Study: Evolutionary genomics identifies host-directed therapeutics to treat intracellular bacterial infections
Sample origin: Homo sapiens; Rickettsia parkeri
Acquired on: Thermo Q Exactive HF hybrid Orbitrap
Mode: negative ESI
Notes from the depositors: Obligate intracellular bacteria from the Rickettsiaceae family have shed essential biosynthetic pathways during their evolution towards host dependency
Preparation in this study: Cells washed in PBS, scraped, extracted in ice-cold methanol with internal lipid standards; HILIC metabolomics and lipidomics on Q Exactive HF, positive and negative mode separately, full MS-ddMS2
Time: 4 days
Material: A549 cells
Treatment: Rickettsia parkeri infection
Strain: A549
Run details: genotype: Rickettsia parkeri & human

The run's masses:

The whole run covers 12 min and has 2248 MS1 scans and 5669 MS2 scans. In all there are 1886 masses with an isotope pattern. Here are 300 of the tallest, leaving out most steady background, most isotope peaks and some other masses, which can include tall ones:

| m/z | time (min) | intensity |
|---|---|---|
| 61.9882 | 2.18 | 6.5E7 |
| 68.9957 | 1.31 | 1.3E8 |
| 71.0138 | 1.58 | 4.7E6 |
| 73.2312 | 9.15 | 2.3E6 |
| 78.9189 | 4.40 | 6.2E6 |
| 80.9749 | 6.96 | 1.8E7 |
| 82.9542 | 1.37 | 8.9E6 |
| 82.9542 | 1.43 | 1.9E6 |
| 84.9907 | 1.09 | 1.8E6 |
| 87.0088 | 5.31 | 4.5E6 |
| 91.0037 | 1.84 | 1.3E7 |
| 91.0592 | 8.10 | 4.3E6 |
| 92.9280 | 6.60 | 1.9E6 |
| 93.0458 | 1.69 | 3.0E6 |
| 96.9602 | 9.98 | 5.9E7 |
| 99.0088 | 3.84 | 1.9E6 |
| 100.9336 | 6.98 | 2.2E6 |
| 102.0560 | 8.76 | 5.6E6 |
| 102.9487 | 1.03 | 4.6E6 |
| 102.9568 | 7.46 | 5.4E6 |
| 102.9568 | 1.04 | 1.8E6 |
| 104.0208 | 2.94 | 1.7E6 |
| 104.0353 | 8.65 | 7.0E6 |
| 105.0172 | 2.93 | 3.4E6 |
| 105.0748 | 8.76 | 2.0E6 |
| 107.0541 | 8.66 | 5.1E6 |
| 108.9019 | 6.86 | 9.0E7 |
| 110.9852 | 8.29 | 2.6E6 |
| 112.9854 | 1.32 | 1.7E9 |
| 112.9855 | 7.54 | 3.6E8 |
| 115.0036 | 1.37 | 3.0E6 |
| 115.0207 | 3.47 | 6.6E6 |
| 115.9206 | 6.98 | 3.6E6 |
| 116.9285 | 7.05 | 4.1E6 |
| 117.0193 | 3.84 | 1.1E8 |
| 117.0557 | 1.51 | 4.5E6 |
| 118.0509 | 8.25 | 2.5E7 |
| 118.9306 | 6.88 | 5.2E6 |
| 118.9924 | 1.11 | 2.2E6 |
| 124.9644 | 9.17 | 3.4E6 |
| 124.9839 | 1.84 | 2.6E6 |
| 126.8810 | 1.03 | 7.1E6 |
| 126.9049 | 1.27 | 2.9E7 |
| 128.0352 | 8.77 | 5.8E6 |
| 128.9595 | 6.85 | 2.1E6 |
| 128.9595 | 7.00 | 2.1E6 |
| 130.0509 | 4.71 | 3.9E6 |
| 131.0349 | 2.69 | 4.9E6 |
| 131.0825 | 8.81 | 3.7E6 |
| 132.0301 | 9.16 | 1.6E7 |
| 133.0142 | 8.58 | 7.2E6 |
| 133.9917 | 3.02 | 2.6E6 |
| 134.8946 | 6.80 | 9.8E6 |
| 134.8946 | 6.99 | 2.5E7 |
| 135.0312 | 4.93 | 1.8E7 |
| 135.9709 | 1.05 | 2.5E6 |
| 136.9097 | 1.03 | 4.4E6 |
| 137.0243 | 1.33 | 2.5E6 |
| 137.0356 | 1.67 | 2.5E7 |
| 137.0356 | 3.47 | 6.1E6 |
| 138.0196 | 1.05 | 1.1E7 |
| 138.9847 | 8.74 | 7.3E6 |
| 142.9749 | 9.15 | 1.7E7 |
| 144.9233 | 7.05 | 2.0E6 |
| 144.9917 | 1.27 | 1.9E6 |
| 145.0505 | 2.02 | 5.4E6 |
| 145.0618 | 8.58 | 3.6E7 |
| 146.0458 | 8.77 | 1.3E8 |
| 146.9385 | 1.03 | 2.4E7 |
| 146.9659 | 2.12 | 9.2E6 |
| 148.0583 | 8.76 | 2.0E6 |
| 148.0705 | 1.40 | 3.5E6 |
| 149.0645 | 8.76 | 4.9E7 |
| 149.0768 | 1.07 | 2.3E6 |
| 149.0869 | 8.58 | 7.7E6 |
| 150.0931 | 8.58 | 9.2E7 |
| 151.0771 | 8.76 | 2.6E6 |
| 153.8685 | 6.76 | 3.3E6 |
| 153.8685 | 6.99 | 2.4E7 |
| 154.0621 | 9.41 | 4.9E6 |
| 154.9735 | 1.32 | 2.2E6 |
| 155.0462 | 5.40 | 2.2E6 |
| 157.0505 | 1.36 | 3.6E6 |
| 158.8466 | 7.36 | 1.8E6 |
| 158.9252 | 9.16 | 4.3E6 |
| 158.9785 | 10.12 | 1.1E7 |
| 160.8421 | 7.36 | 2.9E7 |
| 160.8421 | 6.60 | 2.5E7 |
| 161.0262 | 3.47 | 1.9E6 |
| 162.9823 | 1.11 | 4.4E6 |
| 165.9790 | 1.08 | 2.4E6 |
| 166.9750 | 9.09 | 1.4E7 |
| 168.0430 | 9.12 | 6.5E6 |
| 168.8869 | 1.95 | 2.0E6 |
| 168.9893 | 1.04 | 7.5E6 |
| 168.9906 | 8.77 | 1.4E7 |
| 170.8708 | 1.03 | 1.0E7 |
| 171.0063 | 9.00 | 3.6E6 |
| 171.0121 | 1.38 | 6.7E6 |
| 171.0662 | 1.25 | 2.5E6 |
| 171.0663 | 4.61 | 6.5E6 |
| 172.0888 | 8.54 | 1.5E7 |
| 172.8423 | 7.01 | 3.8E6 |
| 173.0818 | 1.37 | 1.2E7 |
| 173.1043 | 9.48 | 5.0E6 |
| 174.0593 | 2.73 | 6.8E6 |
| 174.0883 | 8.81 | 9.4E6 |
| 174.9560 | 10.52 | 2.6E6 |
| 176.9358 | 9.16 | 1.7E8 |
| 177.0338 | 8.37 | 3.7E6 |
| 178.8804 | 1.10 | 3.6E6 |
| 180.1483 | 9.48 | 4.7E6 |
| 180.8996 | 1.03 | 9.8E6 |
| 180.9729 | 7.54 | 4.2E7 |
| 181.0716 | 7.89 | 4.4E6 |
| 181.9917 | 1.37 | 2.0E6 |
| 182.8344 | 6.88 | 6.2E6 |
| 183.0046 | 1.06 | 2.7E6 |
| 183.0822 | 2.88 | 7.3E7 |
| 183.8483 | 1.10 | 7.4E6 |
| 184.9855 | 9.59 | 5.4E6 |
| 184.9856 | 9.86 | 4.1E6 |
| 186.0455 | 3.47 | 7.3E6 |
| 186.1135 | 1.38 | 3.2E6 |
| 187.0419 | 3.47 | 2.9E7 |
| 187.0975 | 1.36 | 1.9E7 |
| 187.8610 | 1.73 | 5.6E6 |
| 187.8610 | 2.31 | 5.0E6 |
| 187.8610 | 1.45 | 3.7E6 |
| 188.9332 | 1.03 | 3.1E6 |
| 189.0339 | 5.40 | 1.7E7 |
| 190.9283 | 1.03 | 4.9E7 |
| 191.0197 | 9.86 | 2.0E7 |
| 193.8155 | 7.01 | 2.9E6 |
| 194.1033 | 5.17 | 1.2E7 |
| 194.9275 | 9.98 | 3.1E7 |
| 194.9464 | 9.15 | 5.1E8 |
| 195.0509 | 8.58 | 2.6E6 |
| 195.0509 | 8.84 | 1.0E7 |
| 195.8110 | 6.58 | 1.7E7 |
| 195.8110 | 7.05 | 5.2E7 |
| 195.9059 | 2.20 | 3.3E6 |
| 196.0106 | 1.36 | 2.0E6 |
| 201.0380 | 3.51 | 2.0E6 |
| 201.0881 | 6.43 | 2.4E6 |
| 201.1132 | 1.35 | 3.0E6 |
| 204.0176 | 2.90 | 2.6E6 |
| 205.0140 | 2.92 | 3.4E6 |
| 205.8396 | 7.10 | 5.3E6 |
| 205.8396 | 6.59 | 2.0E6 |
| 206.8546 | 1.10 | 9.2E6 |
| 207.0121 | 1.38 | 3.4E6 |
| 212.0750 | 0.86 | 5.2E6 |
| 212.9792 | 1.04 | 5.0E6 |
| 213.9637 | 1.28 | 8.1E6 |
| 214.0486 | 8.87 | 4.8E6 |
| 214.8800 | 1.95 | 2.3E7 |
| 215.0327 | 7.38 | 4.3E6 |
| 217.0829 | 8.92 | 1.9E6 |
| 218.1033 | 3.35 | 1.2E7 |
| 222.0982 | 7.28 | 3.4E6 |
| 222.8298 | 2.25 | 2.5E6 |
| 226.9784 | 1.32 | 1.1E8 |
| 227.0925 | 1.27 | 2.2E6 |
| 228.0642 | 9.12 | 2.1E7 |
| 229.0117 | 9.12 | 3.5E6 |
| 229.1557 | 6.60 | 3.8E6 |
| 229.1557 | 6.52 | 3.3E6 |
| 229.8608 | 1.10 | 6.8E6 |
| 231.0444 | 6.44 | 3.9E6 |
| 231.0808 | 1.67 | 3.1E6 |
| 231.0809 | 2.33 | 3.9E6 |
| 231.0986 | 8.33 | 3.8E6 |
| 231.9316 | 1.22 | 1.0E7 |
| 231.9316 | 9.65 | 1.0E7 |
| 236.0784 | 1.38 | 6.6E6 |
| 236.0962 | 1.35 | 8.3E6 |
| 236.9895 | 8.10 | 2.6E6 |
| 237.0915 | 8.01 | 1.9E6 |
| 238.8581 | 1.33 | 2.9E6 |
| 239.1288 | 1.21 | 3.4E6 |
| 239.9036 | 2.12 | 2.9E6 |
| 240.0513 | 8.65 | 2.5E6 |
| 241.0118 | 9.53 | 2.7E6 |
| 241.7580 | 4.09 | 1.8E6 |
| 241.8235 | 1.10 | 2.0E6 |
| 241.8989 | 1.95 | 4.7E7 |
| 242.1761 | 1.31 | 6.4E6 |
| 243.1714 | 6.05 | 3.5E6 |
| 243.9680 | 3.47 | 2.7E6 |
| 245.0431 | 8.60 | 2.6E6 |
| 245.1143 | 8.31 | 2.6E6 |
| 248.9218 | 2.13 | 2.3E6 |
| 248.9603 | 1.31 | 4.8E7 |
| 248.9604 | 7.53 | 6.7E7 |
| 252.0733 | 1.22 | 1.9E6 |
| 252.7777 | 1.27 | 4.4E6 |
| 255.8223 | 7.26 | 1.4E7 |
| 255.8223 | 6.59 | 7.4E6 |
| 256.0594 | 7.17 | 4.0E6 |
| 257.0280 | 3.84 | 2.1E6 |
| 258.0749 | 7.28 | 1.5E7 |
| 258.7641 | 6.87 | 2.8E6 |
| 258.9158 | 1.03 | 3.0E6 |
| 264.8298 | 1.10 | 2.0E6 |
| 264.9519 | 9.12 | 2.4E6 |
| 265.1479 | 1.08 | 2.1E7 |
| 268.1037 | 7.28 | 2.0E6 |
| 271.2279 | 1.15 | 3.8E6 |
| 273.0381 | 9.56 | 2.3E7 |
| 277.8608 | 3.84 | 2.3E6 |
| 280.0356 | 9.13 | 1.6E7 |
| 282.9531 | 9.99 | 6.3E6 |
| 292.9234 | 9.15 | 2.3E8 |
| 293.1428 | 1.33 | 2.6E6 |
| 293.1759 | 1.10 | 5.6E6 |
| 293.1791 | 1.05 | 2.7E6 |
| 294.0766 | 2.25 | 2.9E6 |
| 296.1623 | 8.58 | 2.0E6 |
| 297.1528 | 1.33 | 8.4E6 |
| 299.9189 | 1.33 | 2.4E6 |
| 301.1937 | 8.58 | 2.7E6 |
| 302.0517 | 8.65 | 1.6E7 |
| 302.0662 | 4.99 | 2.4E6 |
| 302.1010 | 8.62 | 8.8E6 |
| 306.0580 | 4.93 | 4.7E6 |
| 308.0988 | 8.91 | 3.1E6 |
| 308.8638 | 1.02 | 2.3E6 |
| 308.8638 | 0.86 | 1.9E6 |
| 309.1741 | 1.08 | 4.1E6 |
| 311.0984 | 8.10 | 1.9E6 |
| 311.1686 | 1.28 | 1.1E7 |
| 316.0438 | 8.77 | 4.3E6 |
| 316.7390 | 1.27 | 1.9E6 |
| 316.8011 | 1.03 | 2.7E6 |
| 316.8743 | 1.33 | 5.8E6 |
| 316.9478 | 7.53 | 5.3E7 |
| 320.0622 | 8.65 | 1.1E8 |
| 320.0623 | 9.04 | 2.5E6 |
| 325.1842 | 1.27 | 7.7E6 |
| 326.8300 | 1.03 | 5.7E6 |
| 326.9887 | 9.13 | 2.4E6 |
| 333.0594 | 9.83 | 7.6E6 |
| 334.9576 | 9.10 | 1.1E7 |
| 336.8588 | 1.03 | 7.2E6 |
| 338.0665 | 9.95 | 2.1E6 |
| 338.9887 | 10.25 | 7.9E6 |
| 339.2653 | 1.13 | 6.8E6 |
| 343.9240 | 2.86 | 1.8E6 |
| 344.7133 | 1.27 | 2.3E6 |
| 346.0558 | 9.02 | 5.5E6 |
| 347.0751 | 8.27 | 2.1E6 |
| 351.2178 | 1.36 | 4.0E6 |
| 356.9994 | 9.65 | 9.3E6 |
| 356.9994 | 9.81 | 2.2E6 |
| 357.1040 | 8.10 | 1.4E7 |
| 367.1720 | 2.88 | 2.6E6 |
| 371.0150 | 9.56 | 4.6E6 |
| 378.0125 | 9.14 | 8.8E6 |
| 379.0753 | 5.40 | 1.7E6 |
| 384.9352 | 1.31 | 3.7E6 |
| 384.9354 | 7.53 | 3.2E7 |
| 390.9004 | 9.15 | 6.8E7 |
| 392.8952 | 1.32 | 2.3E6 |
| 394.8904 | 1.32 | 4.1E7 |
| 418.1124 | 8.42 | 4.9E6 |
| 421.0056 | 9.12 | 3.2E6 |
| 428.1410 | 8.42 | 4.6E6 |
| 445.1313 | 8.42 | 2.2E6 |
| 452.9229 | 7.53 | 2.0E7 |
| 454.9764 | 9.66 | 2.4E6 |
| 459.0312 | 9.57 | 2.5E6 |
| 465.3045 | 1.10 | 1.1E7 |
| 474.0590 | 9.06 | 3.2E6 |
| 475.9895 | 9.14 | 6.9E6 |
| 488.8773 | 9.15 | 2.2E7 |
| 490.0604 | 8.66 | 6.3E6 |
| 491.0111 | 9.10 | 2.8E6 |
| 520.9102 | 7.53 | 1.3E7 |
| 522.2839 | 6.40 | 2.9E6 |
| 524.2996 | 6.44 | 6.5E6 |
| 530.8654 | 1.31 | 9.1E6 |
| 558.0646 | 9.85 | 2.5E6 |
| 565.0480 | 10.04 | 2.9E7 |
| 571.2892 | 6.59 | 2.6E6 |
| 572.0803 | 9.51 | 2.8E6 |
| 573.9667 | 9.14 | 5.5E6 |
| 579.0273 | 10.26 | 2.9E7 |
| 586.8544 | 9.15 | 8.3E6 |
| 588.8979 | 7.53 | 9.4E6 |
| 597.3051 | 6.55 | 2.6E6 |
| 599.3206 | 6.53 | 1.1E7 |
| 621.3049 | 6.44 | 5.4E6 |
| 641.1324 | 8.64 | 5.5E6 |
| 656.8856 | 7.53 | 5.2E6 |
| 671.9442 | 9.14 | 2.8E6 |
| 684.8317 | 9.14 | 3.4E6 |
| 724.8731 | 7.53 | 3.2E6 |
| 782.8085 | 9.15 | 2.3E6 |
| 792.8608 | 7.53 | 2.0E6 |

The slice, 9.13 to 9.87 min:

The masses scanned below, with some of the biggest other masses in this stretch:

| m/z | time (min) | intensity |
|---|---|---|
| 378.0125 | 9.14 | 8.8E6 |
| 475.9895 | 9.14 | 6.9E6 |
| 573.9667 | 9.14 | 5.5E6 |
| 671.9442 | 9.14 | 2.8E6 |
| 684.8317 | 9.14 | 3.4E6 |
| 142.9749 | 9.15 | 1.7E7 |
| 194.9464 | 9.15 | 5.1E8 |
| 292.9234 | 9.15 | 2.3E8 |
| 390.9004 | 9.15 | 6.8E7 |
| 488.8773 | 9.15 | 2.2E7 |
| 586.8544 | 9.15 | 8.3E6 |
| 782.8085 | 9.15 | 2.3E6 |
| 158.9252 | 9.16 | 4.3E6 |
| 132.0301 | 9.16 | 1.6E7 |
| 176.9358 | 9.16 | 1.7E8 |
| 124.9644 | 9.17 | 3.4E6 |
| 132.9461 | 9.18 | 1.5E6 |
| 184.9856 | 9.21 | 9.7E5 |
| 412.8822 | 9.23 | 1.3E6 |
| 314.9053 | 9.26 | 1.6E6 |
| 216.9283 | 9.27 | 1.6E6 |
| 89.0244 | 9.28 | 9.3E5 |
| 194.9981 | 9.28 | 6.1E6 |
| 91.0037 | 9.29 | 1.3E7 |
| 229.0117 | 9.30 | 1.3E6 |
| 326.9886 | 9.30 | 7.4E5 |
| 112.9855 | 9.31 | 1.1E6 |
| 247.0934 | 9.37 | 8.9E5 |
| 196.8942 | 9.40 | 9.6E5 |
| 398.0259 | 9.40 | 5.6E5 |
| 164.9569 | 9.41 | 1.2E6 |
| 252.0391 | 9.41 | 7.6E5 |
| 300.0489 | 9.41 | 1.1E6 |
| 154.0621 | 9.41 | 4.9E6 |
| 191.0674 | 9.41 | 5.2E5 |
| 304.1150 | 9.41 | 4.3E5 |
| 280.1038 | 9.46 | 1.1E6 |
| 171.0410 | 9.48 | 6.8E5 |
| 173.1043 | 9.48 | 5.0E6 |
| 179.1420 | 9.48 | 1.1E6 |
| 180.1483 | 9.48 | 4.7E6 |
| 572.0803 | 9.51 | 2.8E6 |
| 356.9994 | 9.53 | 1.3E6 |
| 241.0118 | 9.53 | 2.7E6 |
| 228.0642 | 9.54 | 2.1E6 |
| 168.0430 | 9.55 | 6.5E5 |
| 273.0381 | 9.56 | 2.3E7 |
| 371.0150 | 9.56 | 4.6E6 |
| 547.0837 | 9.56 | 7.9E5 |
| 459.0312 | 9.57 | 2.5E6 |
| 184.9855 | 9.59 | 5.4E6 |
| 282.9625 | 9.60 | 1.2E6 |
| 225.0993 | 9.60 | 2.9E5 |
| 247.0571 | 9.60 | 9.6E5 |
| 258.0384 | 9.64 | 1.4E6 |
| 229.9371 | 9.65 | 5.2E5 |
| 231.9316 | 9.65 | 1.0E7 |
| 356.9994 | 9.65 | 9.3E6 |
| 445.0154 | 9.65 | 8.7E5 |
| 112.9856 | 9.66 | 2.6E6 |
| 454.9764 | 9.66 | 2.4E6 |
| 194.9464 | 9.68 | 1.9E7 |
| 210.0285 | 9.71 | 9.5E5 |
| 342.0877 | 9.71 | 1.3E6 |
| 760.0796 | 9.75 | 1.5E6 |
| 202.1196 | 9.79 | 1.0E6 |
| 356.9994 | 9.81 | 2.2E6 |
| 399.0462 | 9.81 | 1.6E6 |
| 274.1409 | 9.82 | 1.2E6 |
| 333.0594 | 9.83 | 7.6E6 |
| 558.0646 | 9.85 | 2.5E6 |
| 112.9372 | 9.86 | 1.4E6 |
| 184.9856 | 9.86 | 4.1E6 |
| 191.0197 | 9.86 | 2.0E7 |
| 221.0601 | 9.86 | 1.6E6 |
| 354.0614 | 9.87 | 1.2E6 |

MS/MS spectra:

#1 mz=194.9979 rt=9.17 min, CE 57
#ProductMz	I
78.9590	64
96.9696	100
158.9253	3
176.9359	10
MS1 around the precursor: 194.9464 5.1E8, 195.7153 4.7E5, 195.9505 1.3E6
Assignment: Likely inorganic or metal-containing ion. The spectrum may be mixed.

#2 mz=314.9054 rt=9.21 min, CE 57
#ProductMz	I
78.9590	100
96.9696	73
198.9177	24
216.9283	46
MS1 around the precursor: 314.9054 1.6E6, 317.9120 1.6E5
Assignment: Likely inorganic or metal-containing ion.

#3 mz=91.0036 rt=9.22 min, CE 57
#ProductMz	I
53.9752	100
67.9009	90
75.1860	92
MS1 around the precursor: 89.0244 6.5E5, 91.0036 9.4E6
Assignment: Ion formula probably C2H3O4-. This scan alone may not settle the call. Much of the strong signal is not assigned to this ion.

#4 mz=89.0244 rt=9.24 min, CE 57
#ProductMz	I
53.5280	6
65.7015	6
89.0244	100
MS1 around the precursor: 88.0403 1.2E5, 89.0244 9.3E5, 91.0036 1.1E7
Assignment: The ion is C3H5O3-. This scan alone may not settle the call.

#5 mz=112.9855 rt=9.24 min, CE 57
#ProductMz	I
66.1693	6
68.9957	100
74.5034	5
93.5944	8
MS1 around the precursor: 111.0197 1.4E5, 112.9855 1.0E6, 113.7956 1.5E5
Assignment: Tentatively Trifluoroacetic acid, O=C(O)C(F)(F)F (C2HF3O2, [M-H]-). Class: Carboxylic acids and derivatives. This scan alone may not settle the call.
Structure candidates for C2HF3O2 [M-H]-, most likely first:
  Trifluoroacetic acid, O=C(O)C(F)(F)F (51%)
  2,2-difluoro-2-hydroxyacetyl fluoride, O=C(F)C(O)(F)F (9%)
  3,3,4-trifluorodioxetane, FC1OOC1(F)F (4%)
  other (36%)
Peaks:
  68.9957 = CF3- (CO2 lost)

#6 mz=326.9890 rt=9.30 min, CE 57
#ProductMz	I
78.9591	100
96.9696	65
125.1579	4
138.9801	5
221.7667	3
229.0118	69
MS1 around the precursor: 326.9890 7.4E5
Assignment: The ion is C5H13O12P2-.
Peaks:
  78.9591 = O3P-
  96.9696 = H2O4P-
  138.9801 = C2H4O5P-
  229.0118 = C5H10O8P- (H3PO4 lost)

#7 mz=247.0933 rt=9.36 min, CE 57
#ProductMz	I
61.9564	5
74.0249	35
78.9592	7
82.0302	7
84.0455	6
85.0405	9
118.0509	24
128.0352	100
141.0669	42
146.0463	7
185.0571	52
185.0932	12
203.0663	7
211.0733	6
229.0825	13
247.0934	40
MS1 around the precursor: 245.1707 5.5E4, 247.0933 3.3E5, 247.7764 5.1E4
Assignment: The ion is C9H15N2O6-. Class: Carboxylic acids and derivatives.
Peaks:
  74.0249 = C2H4NO2-
  82.0302 = C4H4NO-
  84.0455 = C4H6NO-
  85.0405 = C3H5N2O-
  118.0509 = C4H8NO3-
  128.0352 = C5H6NO3-
  141.0669 = C6H9N2O2-
  146.0463 = C5H8NO4-
  185.0571 = C7H9N2O4- (C2H6O2 lost)
  185.0932 = C8H13N2O3- (CH2O3 lost)
  203.0663 = C7H11N2O5- (C2H4O lost)
  229.0825 = C9H13N2O5- (H2O lost)
  247.0934 = C9H15N2O6- (precursor)

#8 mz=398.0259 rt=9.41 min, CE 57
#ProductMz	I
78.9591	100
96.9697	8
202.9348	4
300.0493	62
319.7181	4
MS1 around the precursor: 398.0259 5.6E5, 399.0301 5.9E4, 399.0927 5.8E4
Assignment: Likely formula C8H19NO13P2 ([M-H]-, ion C8H18NO13P2-).
Peaks:
  78.9591 = O3P-
  96.9697 = H2O4P-
  300.0493 = C8H15NO9P- (H3PO4 lost)

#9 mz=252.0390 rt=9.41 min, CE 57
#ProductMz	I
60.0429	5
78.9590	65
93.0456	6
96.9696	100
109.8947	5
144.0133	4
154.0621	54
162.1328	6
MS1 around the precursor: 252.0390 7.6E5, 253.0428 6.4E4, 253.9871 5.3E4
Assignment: Ion formula probably C6H11N3O6P-. Class: Carboxylic acids and derivatives.
Peaks:
  78.9590 = O3P-
  93.0456 = C5H5N2-
  96.9696 = H2O4P-
  154.0621 = C6H8N3O2- (H3PO4 lost)

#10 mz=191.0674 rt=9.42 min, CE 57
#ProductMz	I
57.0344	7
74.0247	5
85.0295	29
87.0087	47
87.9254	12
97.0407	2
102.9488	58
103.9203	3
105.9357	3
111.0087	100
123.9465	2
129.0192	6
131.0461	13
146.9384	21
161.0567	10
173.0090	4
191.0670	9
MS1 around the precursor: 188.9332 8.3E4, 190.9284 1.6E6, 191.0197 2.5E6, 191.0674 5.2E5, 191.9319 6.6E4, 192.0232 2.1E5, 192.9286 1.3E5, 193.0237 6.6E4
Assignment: The ion is C6H11N2O5-. Class: Carboxylic acids and derivatives.
Peaks:
  57.0344 = C3H5O-
  74.0247 = C2H4NO2-
  85.0295 = C4H5O2-
  87.0087 = C3H3O3-
  111.0087 = C5H3O3-
  129.0192 = C5H5O4- (CH6N2O lost)
  131.0461 = C4H7N2O3- (C2H4O2 lost)
  161.0567 = C5H9N2O4- (CH2O lost)
  191.0670 = C6H11N2O5- (precursor)

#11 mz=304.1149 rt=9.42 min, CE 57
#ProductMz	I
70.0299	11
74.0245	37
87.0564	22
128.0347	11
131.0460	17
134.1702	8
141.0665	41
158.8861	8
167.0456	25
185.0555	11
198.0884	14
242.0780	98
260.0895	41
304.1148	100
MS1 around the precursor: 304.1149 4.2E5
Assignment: Likely formula C11H19N3O7 ([M-H]-, ion C11H18N3O7-).
Structure candidates for C11H19N3O7 [M-H]-, most likely first:
  Glu-Thr-Gly, CC(O)C(NC(=O)C(N)CCC(=O)O)C(=O)NCC(=O)O (20%)
  gamma-Glu-Thr-Gly, CC(O)C(NC(=O)CCC(N)C(=O)O)C(=O)NCC(=O)O (9%)
  other (71%)
Peaks:
  70.0299 = C3H4NO-
  74.0245 = C2H4NO2-
  87.0564 = C3H7N2O-
  128.0347 = C5H6NO3-
  131.0460 = C4H7N2O3-
  141.0665 = C6H9N2O2-
  167.0456 = C7H7N2O3-
  198.0884 = C8H12N3O3-
  242.0780 = C9H12N3O5- (C2H6O2 lost)
  260.0895 = C9H14N3O6- (C2H4O lost)
  304.1148 = C11H18N3O7- (precursor)

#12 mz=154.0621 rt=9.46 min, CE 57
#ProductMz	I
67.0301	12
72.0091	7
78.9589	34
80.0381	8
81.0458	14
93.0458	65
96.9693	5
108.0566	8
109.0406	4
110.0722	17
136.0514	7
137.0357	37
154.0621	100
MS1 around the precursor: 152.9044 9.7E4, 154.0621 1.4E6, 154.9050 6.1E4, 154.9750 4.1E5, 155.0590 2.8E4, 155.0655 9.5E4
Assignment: [M-H]- of histidine (C6H9N3O2); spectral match. C(c1c[nH]cn1)C(N)C(=O)O No standard was run, so an isomer is possible. (Organic acids and derivatives > Carboxylic acids and derivatives).
Peaks:
  67.0301 = C3H3N2- (C3H5NO2 lost)
  72.0091 = C2H2NO2- (C4H6N2 lost)
  80.0381 = C4H4N2-•
  81.0458 = C4H5N2- (C2H3NO2 lost)
  93.0458 = C5H5N2- (CH3NO2 lost)
  108.0566 = C5H6N3- (CH2O2 lost)
  109.0406 = C5H5N2O- (CH3NO lost)
  110.0722 = C5H8N3- (CO2 lost)
  136.0514 = C6H6N3O- (H2O lost)
  137.0357 = C6H5N2O2- (NH3 lost)
  154.0621 = C6H8N3O2- (precursor)

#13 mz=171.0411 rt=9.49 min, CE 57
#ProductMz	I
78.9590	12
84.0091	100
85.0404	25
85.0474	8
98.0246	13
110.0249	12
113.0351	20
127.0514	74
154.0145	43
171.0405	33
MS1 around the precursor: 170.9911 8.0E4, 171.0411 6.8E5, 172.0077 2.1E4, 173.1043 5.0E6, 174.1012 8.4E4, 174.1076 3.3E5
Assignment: Likely formula C6H8N2O4 ([M-H]-, ion C6H7N2O4-). Class: Carboxylic acids and derivatives.
Structure candidates for C6H8N2O4 [M-H]-, most likely first:
  2-amino-3-(5-oxo-2H-1,2-oxazol-3-yl)propanoic acid, NC(Cc1cc(=O)o[nH]1)C(=O)O (24%)
  (3-amino-2,5-dioxopyrrolidin-1-yl)acetic acid, NC1CC(=O)N(CC(=O)O)C1=O (21%)
  BIOYA, NC(Cn1ccc(=O)o1)C(=O)O (9%)
  3-(5-oxoisoxazolin-4-yl)-L-alanine, NC(Cc1c[nH]oc1=O)C(=O)O (5%)
  2-amino-3-(4-oxo-1,2-oxazol-3-yl)propanoic acid, NC(CC1=NOCC1=O)C(=O)O (4%)
  other (37%)
Peaks:
  84.0091 = C3H2NO2- (C3H5NO2 lost)
  85.0404 = C3H5N2O- (C3H2O3 lost)
  98.0246 = C4H4NO2- (C2H3NO2 lost)
  110.0249 = C5H4NO2- (CH3NO2 lost)
  113.0351 = C4H5N2O2- (C2H2O2 lost)
  127.0514 = C5H7N2O2- (CO2 lost)
  154.0145 = C6H4NO4- (NH3 lost)
  171.0405 = C6H7N2O4- (precursor)

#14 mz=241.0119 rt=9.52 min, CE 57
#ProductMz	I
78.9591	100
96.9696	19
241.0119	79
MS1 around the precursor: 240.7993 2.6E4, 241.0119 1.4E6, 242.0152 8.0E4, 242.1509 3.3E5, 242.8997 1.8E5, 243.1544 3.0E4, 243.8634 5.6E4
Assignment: Likely formula C6H11O8P ([M-H]-, ion C6H10O8P-).
Structure candidates for C6H11O8P [M-H]-, most likely first:
  Inositol cyclic phosphate, O=P1(O)OC2C(O)C(O)C(O)C(O)C2O1 (41%)
  O=C1COP(=O)(O)OCC(O)C(O)C1O (4%)
  O=P1(O)OC2OC(C(O)CO)C(O)C2O1 (3%)
  other (52%)
Peaks:
  78.9591 = O3P-
  96.9696 = H2O4P-
  241.0119 = C6H10O8P- (precursor)

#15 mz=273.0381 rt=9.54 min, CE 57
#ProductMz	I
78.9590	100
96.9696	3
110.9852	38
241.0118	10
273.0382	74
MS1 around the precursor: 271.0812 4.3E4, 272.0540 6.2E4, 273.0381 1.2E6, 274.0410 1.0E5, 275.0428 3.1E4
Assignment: Likely formula C7H15O9P ([M-H]-, ion C7H14O9P-).
Structure candidates for C7H15O9P [M-H]-, most likely first:
  COP(=O)(O)OC1C(O)C(O)C(O)C(O)C1O (48%)
  COP(=O)(O)OC1OC(CO)C(O)C(O)C1O (9%)
  COC1C(O)C(O)C(O)C(O)C1OP(=O)(O)O (4%)
  other (39%)
Peaks:
  78.9590 = O3P-
  110.9852 = CH4O4P-
  241.0118 = C6H10O8P- (CH4O lost)
  273.0382 = C7H14O9P- (precursor)

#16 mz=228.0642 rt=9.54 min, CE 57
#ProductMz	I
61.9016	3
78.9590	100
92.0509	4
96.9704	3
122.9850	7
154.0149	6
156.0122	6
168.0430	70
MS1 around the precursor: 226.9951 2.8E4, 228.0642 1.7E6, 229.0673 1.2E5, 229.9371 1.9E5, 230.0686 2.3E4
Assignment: The ion is C6H15NO6P-.
Peaks:
  78.9590 = O3P-
  122.9850 = C2H4O4P-
  168.0430 = C4H11NO4P- (C2H4O2 lost)

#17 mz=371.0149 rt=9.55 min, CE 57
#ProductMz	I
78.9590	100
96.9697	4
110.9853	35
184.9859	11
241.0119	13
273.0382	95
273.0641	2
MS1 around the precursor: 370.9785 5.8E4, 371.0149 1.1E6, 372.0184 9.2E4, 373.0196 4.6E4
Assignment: Likely formula C7H18O13P2 ([M-H]-, ion C7H17O13P2-).
Peaks:
  78.9590 = O3P-
  110.9853 = CH4O4P-
  184.9859 = C3H6O7P-
  241.0119 = C6H10O8P-
  273.0382 = C7H14O9P- (H3PO4 lost)

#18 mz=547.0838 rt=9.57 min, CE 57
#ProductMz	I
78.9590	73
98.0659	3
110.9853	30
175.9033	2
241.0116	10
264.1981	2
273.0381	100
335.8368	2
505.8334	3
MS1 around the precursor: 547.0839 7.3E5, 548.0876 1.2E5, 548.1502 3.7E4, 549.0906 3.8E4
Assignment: Appears at about the same time as scan 15, and the two masses fit one molecule, C7H15O9P, as [M-H]- there and [2M-H]- here. So this ion is probably C14H29O18P2-.
Peaks:
  78.9590 = O3P-
  110.9853 = CH4O4P-
  241.0116 = C6H10O8P-
  273.0381 = C7H14O9P-

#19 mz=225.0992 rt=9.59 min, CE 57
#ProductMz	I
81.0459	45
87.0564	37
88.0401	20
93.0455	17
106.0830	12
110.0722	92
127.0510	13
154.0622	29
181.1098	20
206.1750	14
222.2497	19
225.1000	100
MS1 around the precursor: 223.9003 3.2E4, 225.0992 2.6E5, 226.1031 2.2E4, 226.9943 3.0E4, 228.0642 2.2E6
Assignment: Likely formula C9H14N4O3 ([M-H]-, ion C9H13N4O3-).
Structure candidates for C9H14N4O3 [M-H]-, most likely first:
  Alanylhistidine, CC(N)C(=O)NC(Cc1cnc[nH]1)C(=O)O (42%)
  Carnosine, NCCC(=O)NC(Cc1cnc[nH]1)C(=O)O (34%)
  other (24%)
Peaks:
  81.0459 = C4H5N2-
  87.0564 = C3H7N2O-
  88.0401 = C3H6NO2-
  93.0455 = C5H5N2-
  110.0722 = C5H8N3-
  127.0510 = C5H7N2O2- (C4H6N2O lost)
  154.0622 = C6H8N3O2- (C3H5NO lost)
  181.1098 = C8H13N4O- (CO2 lost)
  225.1000 = C9H13N4O3- (precursor)

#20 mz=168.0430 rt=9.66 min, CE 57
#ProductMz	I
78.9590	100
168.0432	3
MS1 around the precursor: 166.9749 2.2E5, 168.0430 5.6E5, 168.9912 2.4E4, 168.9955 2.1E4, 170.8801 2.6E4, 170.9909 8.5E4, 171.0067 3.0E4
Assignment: Likely formula C4H12NO4P ([M-H]-, ion C4H11NO4P-).
Structure candidates for C4H12NO4P [M-H]-, most likely first:
  Demanyl phosphate, CN(C)CCOP(=O)(O)O (11%)
  2-(ethylamino)ethyl dihydrogen phosphate, CCNCCOP(=O)(O)O (4%)
  3-aminobutan-2-yl dihydrogen phosphate, CC(N)C(C)OP(=O)(O)O (3%)
  other (82%)
Peaks:
  78.9590 = O3P- (C4H11NO lost)
  168.0432 = C4H11NO4P- (precursor)

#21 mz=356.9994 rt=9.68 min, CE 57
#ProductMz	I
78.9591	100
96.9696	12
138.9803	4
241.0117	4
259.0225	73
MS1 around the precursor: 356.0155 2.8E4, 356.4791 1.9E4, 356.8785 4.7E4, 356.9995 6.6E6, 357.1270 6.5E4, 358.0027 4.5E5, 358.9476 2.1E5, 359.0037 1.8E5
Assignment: Likely formula C6H16O13P2 ([M-H]-, ion C6H15O13P2-).
Structure candidates for C6H16O13P2 [M-H]-, most likely first:
  O=P(O)(O)OCC(O)C(O)C(O)C(O)C(O)OP(=O)(O)O (in silico) (14%)
  O=P(O)(O)OCC(O)C(O)C(O)C(O)(O)COP(=O)(O)O (in silico) (3%)
  other (83%)
Peaks:
  78.9591 = O3P-
  96.9696 = H2O4P-
  138.9803 = C2H4O5P-
  259.0225 = C6H12O9P- (H3PO4 lost)

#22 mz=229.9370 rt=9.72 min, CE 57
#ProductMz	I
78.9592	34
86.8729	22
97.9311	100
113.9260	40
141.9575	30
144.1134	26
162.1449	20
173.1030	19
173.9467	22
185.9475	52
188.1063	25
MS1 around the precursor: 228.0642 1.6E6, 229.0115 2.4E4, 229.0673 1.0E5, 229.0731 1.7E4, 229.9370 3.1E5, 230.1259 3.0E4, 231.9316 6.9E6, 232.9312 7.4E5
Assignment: Likely inorganic or metal-containing ion.

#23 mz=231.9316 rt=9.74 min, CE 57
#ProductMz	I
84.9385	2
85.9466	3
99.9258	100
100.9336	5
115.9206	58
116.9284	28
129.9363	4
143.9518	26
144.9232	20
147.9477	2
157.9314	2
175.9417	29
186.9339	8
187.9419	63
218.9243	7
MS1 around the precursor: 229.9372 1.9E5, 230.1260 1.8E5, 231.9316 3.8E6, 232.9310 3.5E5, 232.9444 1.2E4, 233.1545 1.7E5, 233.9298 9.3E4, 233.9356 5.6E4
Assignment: Likely inorganic or metal-containing ion.

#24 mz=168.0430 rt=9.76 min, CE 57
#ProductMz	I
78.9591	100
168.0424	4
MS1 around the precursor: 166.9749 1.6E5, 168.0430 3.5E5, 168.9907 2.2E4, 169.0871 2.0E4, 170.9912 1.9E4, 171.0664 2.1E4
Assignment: Likely formula C4H12NO4P ([M-H]-, ion C4H11NO4P-). This scan alone may not settle the call.
Structure candidates for C4H12NO4P [M-H]-, most likely first:
  Demanyl phosphate, CN(C)CCOP(=O)(O)O (28%)
  3-aminobutan-2-yl dihydrogen phosphate, CC(N)C(C)OP(=O)(O)O (9%)
  2-(ethylamino)ethyl dihydrogen phosphate, CCNCCOP(=O)(O)O (6%)
  other (57%)
Peaks:
  78.9591 = O3P- (C4H11NO lost)
  168.0424 = C4H11NO4P- (precursor)

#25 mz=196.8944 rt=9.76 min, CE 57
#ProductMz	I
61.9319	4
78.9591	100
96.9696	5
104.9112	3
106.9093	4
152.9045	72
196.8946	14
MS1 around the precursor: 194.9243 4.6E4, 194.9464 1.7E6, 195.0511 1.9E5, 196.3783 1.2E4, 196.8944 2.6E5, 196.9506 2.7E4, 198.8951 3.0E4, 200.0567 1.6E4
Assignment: Likely inorganic or metal-containing ion. This scan alone may not settle the call.

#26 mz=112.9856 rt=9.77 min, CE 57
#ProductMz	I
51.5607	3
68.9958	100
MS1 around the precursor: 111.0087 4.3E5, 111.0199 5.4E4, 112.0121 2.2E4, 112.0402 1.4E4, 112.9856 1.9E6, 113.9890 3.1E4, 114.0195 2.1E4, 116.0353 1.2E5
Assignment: Likely Trifluoroacetic acid, O=C(O)C(F)(F)F (C2HF3O2, [M-H]-). This scan alone may not settle the call.
Structure candidates for C2HF3O2 [M-H]-, most likely first:
  Trifluoroacetic acid, O=C(O)C(F)(F)F (77%)
  other (23%)
Peaks:
  68.9958 = CF3- (CO2 lost)

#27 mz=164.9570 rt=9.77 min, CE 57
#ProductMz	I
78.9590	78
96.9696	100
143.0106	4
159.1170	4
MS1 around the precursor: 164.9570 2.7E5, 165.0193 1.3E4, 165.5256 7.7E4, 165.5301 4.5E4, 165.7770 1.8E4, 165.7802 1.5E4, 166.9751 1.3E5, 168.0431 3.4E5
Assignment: Likely inorganic or metal-containing ion.

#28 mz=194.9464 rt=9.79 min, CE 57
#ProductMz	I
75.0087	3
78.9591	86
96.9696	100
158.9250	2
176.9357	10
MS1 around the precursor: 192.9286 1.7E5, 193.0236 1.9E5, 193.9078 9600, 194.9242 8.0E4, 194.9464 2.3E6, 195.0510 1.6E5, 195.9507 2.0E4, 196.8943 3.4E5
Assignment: Likely inorganic or metal-containing ion.

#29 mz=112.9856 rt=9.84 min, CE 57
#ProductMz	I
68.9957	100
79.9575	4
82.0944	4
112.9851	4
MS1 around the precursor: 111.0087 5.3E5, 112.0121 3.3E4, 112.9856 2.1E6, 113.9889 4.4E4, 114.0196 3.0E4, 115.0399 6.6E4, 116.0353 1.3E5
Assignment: Tentatively Trifluoroacetic acid, O=C(O)C(F)(F)F (C2HF3O2, [M-H]-). Class: Carboxylic acids and derivatives.
Structure candidates for C2HF3O2 [M-H]-, most likely first:
  Trifluoroacetic acid, O=C(O)C(F)(F)F (55%)
  2,2-difluoro-2-hydroxyacetyl fluoride, O=C(F)C(O)(F)F (10%)
  3,3,4-trifluorodioxetane, FC1OOC1(F)F (4%)
  other (31%)
Peaks:
  68.9957 = CF3- (CO2 lost)
  112.9851 = C2F3O2- (precursor)

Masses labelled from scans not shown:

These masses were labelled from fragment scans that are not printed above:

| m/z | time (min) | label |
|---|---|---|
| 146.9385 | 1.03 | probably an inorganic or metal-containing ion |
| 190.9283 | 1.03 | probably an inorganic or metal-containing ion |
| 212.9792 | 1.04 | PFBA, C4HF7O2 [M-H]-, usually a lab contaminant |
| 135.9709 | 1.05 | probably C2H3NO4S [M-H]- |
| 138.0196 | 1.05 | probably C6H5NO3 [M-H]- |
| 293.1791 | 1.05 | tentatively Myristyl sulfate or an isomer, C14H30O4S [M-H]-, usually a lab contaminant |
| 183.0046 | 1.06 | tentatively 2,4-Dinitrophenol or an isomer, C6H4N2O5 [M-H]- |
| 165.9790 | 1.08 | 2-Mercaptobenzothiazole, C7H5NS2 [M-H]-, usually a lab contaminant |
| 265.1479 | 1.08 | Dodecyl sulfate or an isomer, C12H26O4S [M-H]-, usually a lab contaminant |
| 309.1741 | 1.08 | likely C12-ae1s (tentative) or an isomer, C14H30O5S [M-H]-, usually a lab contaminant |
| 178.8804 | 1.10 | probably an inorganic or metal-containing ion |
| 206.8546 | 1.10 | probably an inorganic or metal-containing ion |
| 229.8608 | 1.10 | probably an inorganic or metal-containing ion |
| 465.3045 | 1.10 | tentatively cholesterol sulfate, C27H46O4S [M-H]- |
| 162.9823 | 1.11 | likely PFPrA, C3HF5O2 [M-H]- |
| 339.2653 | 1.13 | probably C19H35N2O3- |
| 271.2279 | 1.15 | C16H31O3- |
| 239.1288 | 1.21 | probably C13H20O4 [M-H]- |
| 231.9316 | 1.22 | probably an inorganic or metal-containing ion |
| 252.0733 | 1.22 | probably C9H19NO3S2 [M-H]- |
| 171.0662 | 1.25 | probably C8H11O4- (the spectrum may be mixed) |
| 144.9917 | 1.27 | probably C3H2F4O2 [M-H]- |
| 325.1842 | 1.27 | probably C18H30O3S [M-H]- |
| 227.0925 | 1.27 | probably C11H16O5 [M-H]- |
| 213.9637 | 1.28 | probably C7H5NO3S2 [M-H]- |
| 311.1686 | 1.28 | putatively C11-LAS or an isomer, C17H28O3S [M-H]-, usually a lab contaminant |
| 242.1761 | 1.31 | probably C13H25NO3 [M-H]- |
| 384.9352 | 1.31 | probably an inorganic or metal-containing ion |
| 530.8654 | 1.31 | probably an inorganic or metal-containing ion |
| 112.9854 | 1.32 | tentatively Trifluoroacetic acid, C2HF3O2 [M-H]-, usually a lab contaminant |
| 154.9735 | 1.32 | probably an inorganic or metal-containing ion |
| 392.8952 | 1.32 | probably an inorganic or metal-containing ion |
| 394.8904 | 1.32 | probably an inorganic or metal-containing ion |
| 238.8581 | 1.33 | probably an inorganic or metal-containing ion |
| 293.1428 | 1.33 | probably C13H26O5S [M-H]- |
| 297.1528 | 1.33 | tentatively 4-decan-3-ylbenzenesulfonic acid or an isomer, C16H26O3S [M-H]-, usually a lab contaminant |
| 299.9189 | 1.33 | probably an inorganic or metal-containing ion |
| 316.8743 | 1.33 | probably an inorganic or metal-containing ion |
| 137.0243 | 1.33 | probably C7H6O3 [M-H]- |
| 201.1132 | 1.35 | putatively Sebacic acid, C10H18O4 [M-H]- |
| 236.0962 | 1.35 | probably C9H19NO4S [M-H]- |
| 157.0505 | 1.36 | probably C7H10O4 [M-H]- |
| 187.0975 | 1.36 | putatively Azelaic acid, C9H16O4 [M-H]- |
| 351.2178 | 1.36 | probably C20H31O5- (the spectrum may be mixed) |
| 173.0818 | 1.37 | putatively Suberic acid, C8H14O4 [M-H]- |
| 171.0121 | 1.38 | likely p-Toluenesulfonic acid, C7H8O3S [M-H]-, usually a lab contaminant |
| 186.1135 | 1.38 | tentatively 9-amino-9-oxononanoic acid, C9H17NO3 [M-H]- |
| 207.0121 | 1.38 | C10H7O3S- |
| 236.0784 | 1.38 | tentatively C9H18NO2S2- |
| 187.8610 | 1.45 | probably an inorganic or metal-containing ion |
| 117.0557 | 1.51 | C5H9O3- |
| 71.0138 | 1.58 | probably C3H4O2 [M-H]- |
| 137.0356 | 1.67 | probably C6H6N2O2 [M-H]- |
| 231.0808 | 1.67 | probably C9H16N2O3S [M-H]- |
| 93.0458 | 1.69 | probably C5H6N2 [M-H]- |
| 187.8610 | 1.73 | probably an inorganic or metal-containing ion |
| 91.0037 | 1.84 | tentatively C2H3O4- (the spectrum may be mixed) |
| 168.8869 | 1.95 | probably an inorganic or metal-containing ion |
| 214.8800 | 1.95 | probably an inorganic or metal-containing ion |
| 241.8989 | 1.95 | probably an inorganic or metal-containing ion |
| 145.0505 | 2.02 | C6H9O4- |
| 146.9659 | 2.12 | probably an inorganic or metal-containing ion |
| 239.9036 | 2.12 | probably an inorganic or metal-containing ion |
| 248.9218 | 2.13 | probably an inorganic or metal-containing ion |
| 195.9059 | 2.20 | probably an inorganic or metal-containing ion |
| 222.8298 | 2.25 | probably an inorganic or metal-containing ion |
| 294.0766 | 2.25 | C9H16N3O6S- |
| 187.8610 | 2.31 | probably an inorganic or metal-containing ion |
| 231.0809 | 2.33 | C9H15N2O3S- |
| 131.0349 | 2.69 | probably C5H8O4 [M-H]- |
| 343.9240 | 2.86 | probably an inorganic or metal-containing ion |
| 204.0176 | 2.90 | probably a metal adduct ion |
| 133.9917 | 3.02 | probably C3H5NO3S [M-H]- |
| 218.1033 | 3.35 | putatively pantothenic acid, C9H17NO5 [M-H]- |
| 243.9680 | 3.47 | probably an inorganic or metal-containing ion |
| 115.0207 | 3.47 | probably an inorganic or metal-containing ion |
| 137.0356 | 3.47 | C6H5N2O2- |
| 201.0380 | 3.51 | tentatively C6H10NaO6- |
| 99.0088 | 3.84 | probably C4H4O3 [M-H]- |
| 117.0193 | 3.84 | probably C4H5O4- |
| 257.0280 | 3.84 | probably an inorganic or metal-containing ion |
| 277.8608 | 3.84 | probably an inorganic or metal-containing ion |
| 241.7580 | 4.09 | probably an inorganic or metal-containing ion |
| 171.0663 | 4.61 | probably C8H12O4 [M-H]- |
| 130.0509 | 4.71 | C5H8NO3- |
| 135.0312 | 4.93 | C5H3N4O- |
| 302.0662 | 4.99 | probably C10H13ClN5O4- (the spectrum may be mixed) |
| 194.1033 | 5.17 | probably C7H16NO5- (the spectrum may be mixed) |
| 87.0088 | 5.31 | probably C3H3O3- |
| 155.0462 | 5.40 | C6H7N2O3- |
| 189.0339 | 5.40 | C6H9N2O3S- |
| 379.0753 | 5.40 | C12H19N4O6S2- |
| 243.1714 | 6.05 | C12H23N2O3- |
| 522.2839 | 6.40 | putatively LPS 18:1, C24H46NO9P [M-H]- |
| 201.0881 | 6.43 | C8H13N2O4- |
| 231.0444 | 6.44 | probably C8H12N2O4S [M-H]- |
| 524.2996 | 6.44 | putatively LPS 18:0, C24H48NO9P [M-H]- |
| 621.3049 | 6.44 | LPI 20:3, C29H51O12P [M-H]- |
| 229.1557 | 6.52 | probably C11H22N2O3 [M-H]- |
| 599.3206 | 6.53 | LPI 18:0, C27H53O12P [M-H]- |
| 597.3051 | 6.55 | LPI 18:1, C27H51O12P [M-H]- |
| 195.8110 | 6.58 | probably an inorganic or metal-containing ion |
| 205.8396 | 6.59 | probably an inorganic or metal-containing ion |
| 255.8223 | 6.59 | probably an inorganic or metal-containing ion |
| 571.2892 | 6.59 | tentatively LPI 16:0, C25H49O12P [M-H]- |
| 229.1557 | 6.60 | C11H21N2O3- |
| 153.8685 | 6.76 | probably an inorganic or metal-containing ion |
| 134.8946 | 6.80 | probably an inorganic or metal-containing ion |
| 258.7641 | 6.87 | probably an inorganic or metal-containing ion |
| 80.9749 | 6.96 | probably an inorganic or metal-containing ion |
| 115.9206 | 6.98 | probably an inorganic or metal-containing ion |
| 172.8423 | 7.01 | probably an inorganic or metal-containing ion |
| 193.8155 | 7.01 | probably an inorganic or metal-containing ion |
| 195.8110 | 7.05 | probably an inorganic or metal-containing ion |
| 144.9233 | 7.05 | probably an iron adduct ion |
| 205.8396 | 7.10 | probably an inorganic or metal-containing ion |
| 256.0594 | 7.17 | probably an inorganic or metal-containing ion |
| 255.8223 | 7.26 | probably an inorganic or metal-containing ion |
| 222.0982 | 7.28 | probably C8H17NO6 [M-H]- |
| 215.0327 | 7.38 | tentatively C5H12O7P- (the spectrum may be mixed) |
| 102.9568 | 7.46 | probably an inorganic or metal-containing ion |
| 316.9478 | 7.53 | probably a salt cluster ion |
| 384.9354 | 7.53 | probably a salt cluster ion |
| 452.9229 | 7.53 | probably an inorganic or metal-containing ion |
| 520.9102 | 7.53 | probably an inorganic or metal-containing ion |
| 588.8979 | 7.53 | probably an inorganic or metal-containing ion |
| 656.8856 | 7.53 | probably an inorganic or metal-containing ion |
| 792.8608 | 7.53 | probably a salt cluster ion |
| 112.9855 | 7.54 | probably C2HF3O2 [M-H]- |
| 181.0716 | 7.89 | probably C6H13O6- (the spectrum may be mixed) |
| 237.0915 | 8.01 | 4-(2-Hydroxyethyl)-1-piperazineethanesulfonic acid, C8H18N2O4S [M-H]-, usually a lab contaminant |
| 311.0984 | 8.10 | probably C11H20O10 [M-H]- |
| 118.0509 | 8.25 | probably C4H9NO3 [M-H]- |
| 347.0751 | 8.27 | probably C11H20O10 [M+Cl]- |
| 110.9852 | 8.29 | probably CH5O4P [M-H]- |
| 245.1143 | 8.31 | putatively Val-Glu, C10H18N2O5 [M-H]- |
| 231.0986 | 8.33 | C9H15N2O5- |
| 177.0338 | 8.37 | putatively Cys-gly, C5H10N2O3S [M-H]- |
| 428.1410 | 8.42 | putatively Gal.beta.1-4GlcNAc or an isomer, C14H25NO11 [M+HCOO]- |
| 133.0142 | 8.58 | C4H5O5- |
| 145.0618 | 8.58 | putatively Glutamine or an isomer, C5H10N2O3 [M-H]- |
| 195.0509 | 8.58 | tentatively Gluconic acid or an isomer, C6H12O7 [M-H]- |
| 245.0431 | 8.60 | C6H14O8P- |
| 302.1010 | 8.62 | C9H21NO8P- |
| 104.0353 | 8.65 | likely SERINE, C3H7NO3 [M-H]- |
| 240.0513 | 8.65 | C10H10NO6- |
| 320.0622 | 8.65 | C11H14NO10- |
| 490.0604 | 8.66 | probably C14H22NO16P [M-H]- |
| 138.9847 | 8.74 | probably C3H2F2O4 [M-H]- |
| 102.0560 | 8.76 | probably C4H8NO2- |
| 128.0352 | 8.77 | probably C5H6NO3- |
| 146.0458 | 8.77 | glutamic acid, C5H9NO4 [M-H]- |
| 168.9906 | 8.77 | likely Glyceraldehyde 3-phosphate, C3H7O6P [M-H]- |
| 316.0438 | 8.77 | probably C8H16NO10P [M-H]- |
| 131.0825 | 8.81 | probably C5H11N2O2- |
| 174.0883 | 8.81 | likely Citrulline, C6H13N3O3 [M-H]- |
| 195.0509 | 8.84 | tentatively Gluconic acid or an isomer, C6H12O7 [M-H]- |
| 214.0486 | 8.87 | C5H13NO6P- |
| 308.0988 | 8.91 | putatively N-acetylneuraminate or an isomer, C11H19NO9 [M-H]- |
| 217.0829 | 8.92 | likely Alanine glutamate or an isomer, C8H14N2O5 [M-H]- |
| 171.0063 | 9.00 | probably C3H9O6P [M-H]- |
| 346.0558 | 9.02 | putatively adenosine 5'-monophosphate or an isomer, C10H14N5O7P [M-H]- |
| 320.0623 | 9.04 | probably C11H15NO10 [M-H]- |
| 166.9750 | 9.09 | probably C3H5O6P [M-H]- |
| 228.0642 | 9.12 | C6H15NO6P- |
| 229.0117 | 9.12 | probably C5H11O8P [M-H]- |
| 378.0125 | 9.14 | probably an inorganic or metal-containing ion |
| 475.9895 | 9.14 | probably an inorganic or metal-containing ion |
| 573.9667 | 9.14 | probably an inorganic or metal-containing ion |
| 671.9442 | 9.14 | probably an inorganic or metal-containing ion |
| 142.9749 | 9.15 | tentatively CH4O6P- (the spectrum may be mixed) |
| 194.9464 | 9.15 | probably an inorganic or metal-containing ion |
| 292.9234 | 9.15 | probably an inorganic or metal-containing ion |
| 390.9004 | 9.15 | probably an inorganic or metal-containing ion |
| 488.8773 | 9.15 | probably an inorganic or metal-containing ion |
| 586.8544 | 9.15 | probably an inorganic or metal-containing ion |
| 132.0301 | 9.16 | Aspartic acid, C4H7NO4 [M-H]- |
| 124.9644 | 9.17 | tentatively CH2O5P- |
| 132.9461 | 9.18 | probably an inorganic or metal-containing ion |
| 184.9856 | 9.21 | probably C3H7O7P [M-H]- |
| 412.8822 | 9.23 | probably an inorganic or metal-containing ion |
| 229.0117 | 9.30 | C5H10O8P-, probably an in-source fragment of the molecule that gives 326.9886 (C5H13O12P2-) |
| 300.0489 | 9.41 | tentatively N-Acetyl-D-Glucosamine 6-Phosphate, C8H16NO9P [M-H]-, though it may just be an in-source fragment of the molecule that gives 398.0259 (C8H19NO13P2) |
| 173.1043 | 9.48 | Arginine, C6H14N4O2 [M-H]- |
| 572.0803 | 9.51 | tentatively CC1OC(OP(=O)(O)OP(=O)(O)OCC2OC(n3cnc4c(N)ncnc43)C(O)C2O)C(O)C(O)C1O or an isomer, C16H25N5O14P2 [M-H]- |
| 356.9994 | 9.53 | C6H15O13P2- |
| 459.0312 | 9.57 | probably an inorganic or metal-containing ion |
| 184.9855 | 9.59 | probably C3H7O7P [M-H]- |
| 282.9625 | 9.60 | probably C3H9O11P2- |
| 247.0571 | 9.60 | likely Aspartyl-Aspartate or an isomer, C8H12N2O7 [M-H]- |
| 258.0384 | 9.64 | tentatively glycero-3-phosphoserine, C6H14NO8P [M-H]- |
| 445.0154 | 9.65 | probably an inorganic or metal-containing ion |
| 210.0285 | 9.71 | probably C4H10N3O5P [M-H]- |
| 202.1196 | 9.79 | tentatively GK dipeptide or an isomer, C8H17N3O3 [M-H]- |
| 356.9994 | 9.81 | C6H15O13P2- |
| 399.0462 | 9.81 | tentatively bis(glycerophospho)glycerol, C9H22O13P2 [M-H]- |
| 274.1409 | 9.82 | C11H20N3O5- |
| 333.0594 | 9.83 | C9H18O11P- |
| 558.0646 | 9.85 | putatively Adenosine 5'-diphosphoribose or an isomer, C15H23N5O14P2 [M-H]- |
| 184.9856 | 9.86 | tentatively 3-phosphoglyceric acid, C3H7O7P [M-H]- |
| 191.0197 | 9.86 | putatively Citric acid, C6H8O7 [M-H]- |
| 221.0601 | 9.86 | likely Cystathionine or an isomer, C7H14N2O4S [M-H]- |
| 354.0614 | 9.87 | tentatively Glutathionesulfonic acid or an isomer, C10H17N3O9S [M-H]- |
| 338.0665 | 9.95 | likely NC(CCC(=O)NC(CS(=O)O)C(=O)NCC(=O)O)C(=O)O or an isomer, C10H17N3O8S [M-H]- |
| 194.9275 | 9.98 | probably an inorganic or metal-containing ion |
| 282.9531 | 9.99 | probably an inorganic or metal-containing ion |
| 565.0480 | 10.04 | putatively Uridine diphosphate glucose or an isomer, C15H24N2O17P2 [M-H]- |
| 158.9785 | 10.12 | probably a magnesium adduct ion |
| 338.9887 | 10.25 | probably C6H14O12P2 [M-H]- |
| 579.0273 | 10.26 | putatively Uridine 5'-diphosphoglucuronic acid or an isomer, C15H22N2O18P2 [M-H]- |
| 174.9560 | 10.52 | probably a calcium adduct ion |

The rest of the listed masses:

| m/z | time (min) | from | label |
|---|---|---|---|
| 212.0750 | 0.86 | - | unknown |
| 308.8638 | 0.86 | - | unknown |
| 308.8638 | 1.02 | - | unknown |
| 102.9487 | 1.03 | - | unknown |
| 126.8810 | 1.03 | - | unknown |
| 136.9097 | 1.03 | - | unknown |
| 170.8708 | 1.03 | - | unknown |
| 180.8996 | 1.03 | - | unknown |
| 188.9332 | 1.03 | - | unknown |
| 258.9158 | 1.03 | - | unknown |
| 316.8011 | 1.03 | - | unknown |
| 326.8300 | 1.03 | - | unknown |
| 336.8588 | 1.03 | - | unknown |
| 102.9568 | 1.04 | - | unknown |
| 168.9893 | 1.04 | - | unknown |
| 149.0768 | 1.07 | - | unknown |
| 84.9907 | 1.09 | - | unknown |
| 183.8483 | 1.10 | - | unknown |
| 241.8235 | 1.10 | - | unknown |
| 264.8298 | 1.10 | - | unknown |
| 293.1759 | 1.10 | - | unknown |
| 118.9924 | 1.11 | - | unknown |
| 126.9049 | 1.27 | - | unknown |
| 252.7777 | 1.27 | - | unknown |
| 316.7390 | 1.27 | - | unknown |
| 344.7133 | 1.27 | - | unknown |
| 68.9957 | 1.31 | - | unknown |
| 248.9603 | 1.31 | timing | probably [2M+Na-2H]- of the molecule that gives 112.9854 (tentatively Trifluoroacetic acid), usually a lab contaminant |
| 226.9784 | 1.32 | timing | probably [2M-H]- of the molecule that gives 112.9854 (tentatively Trifluoroacetic acid), usually a lab contaminant |
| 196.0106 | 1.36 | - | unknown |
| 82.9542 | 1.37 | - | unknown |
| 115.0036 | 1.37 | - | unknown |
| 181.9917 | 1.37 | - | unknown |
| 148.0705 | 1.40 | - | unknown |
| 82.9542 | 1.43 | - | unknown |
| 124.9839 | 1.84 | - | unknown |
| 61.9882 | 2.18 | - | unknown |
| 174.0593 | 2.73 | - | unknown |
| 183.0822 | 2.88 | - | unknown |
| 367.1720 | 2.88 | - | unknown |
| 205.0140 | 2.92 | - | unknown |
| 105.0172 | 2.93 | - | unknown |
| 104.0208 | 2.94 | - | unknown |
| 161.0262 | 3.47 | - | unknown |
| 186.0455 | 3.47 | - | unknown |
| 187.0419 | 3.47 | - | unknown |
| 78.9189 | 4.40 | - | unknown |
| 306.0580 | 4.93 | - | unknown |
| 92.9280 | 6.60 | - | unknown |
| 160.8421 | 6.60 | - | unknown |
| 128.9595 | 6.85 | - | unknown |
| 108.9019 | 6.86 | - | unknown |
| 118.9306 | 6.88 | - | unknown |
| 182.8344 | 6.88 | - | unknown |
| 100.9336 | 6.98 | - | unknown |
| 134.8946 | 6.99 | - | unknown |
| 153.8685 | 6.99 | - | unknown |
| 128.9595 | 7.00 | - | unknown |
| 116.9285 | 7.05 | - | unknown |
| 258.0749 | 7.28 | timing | probably [M+Cl]- of the molecule that gives 222.0982 (C8H17NO6) |
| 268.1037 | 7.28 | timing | probably [M+HCOO]- of the molecule that gives 222.0982 (C8H17NO6) |
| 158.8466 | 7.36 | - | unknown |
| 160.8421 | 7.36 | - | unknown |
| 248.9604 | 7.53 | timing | probably [2M+Na-2H]- of the molecule that gives 112.9855 (C2HF3O2) |
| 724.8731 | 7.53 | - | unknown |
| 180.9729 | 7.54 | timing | probably [M-H+HCOONa]- of the molecule that gives 112.9855 (C2HF3O2) |
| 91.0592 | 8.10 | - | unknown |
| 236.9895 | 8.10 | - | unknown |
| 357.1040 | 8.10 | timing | probably [M+HCOO]- of the molecule that gives 311.0984 (C11H20O10) |
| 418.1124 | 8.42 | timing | probably [M+Cl]- of the molecule that gives 428.1410 (putatively Gal.beta.1-4GlcNAc or an isomer) |
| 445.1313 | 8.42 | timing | probably [M+NO3]- of the molecule that gives 428.1410 (putatively Gal.beta.1-4GlcNAc or an isomer) |
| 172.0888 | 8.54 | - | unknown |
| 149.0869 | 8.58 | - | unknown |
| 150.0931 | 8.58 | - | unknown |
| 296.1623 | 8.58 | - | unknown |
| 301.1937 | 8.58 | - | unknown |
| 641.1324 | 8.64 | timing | probably [2M-H]- of the molecule that gives 320.0622 (C11H15NO10) |
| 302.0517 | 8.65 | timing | probably [M-H-H2O]- of the molecule that gives 320.0622 (C11H15NO10) |
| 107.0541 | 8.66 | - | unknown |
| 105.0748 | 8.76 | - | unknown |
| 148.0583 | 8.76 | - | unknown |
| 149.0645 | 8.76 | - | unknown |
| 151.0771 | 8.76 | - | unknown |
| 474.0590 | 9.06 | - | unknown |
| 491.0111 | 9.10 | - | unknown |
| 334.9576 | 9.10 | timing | probably [2M-H]- of the molecule that gives 166.9750 (C3H5O6P) |
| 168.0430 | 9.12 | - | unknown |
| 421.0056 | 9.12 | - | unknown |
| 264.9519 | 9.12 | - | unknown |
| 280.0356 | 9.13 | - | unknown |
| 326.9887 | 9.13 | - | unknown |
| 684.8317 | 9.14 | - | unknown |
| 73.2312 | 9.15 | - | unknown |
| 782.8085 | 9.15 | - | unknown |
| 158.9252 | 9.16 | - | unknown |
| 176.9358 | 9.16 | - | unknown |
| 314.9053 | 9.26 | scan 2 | probably an inorganic or metal-containing ion |
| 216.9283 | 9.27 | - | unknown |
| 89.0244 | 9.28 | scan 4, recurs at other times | probably C3H5O3- (perhaps background, or a peak's tail) |
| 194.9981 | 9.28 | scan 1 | probably an inorganic or metal-containing ion |
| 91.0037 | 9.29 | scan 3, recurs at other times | tentatively C2H3O4- (the spectrum may be mixed) (perhaps background, or a peak's tail) |
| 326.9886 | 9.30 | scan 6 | C5H13O12P2- |
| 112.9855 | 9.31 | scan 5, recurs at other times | tentatively Trifluoroacetic acid, C2HF3O2 [M-H]-, usually a lab contaminant (perhaps background, or a peak's tail) |
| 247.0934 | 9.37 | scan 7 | C9H15N2O6- |
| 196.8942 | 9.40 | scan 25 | probably an inorganic or metal-containing ion |
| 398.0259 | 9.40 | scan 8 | probably C8H19NO13P2 [M-H]- |
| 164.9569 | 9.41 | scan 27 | probably an inorganic or metal-containing ion |
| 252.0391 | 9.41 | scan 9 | tentatively C6H11N3O6P- |
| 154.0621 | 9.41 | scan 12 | putatively histidine, C6H9N3O2 [M-H]- |
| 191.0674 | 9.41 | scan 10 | C6H11N2O5- |
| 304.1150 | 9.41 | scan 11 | probably C11H19N3O7 [M-H]- |
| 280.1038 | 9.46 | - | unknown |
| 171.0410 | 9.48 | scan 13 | probably C6H8N2O4 [M-H]- |
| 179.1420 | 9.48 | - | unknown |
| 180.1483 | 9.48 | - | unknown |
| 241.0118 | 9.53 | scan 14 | probably C6H11O8P [M-H]- |
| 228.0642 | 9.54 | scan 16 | C6H15NO6P- |
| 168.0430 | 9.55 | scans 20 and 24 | probably C4H12NO4P [M-H]- |
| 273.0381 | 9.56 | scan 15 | probably C7H15O9P [M-H]- |
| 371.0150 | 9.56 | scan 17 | probably C7H18O13P2 [M-H]- |
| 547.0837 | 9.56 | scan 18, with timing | probably [2M-H]- of the molecule that gives 273.0381 (C7H15O9P) |
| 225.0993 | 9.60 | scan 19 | probably C9H14N4O3 [M-H]- |
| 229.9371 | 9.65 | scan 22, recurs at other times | probably an inorganic or metal-containing ion (perhaps background, or a peak's tail) |
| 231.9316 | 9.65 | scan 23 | probably an inorganic or metal-containing ion |
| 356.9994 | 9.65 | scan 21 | probably C6H16O13P2 [M-H]- |
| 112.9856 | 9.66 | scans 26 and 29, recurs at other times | likely Trifluoroacetic acid, C2HF3O2 [M-H]-, usually a lab contaminant (perhaps background, or a peak's tail) |
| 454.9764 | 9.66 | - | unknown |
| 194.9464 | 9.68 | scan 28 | probably an inorganic or metal-containing ion |
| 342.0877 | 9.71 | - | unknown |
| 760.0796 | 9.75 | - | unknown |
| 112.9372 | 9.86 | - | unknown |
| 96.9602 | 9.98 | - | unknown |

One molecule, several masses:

- At 1.32 min, 3 masses probably come from one molecule, tentatively Trifluoroacetic acid (C2HF3O2), usually a lab contaminant: 112.9854 [M-H]-, 226.9784 [2M-H]- and 248.9603 [2M+Na-2H]-.
- At 7.28 min, 3 masses probably come from one molecule, C8H17NO6: 222.0982 [M-H]-, 268.1037 [M+HCOO]- and 258.0749 [M+Cl]-.
- At 7.54 min, 3 masses probably come from one molecule, C2HF3O2: 112.9855 [M-H]-, 180.9729 [M-H+HCOONa]- and 248.9604 [2M+Na-2H]-.
- At 8.10 min, 2 masses probably come from one molecule, C11H20O10: 311.0984 [M-H]- and 357.1040 [M+HCOO]-.
- At 8.42 min, 3 masses probably come from one molecule, putatively Gal.beta.1-4GlcNAc or an isomer (C14H25NO11): 428.1410 [M+HCOO]-, 418.1124 [M+Cl]- and 445.1313 [M+NO3]-.
- At 8.65 min, 3 masses probably come from one molecule, C11H15NO10: 320.0622 [M-H]-, 302.0517 [M-H-H2O]- and 641.1324 [2M-H]-.
- At 9.09 min, 2 masses probably come from one molecule, C3H5O6P: 166.9750 [M-H]- and 334.9576 [2M-H]-.
- At 9.56 min, 2 masses probably come from one molecule, C7H15O9P: 273.0381 [M-H]- and 547.0837 [2M-H]-.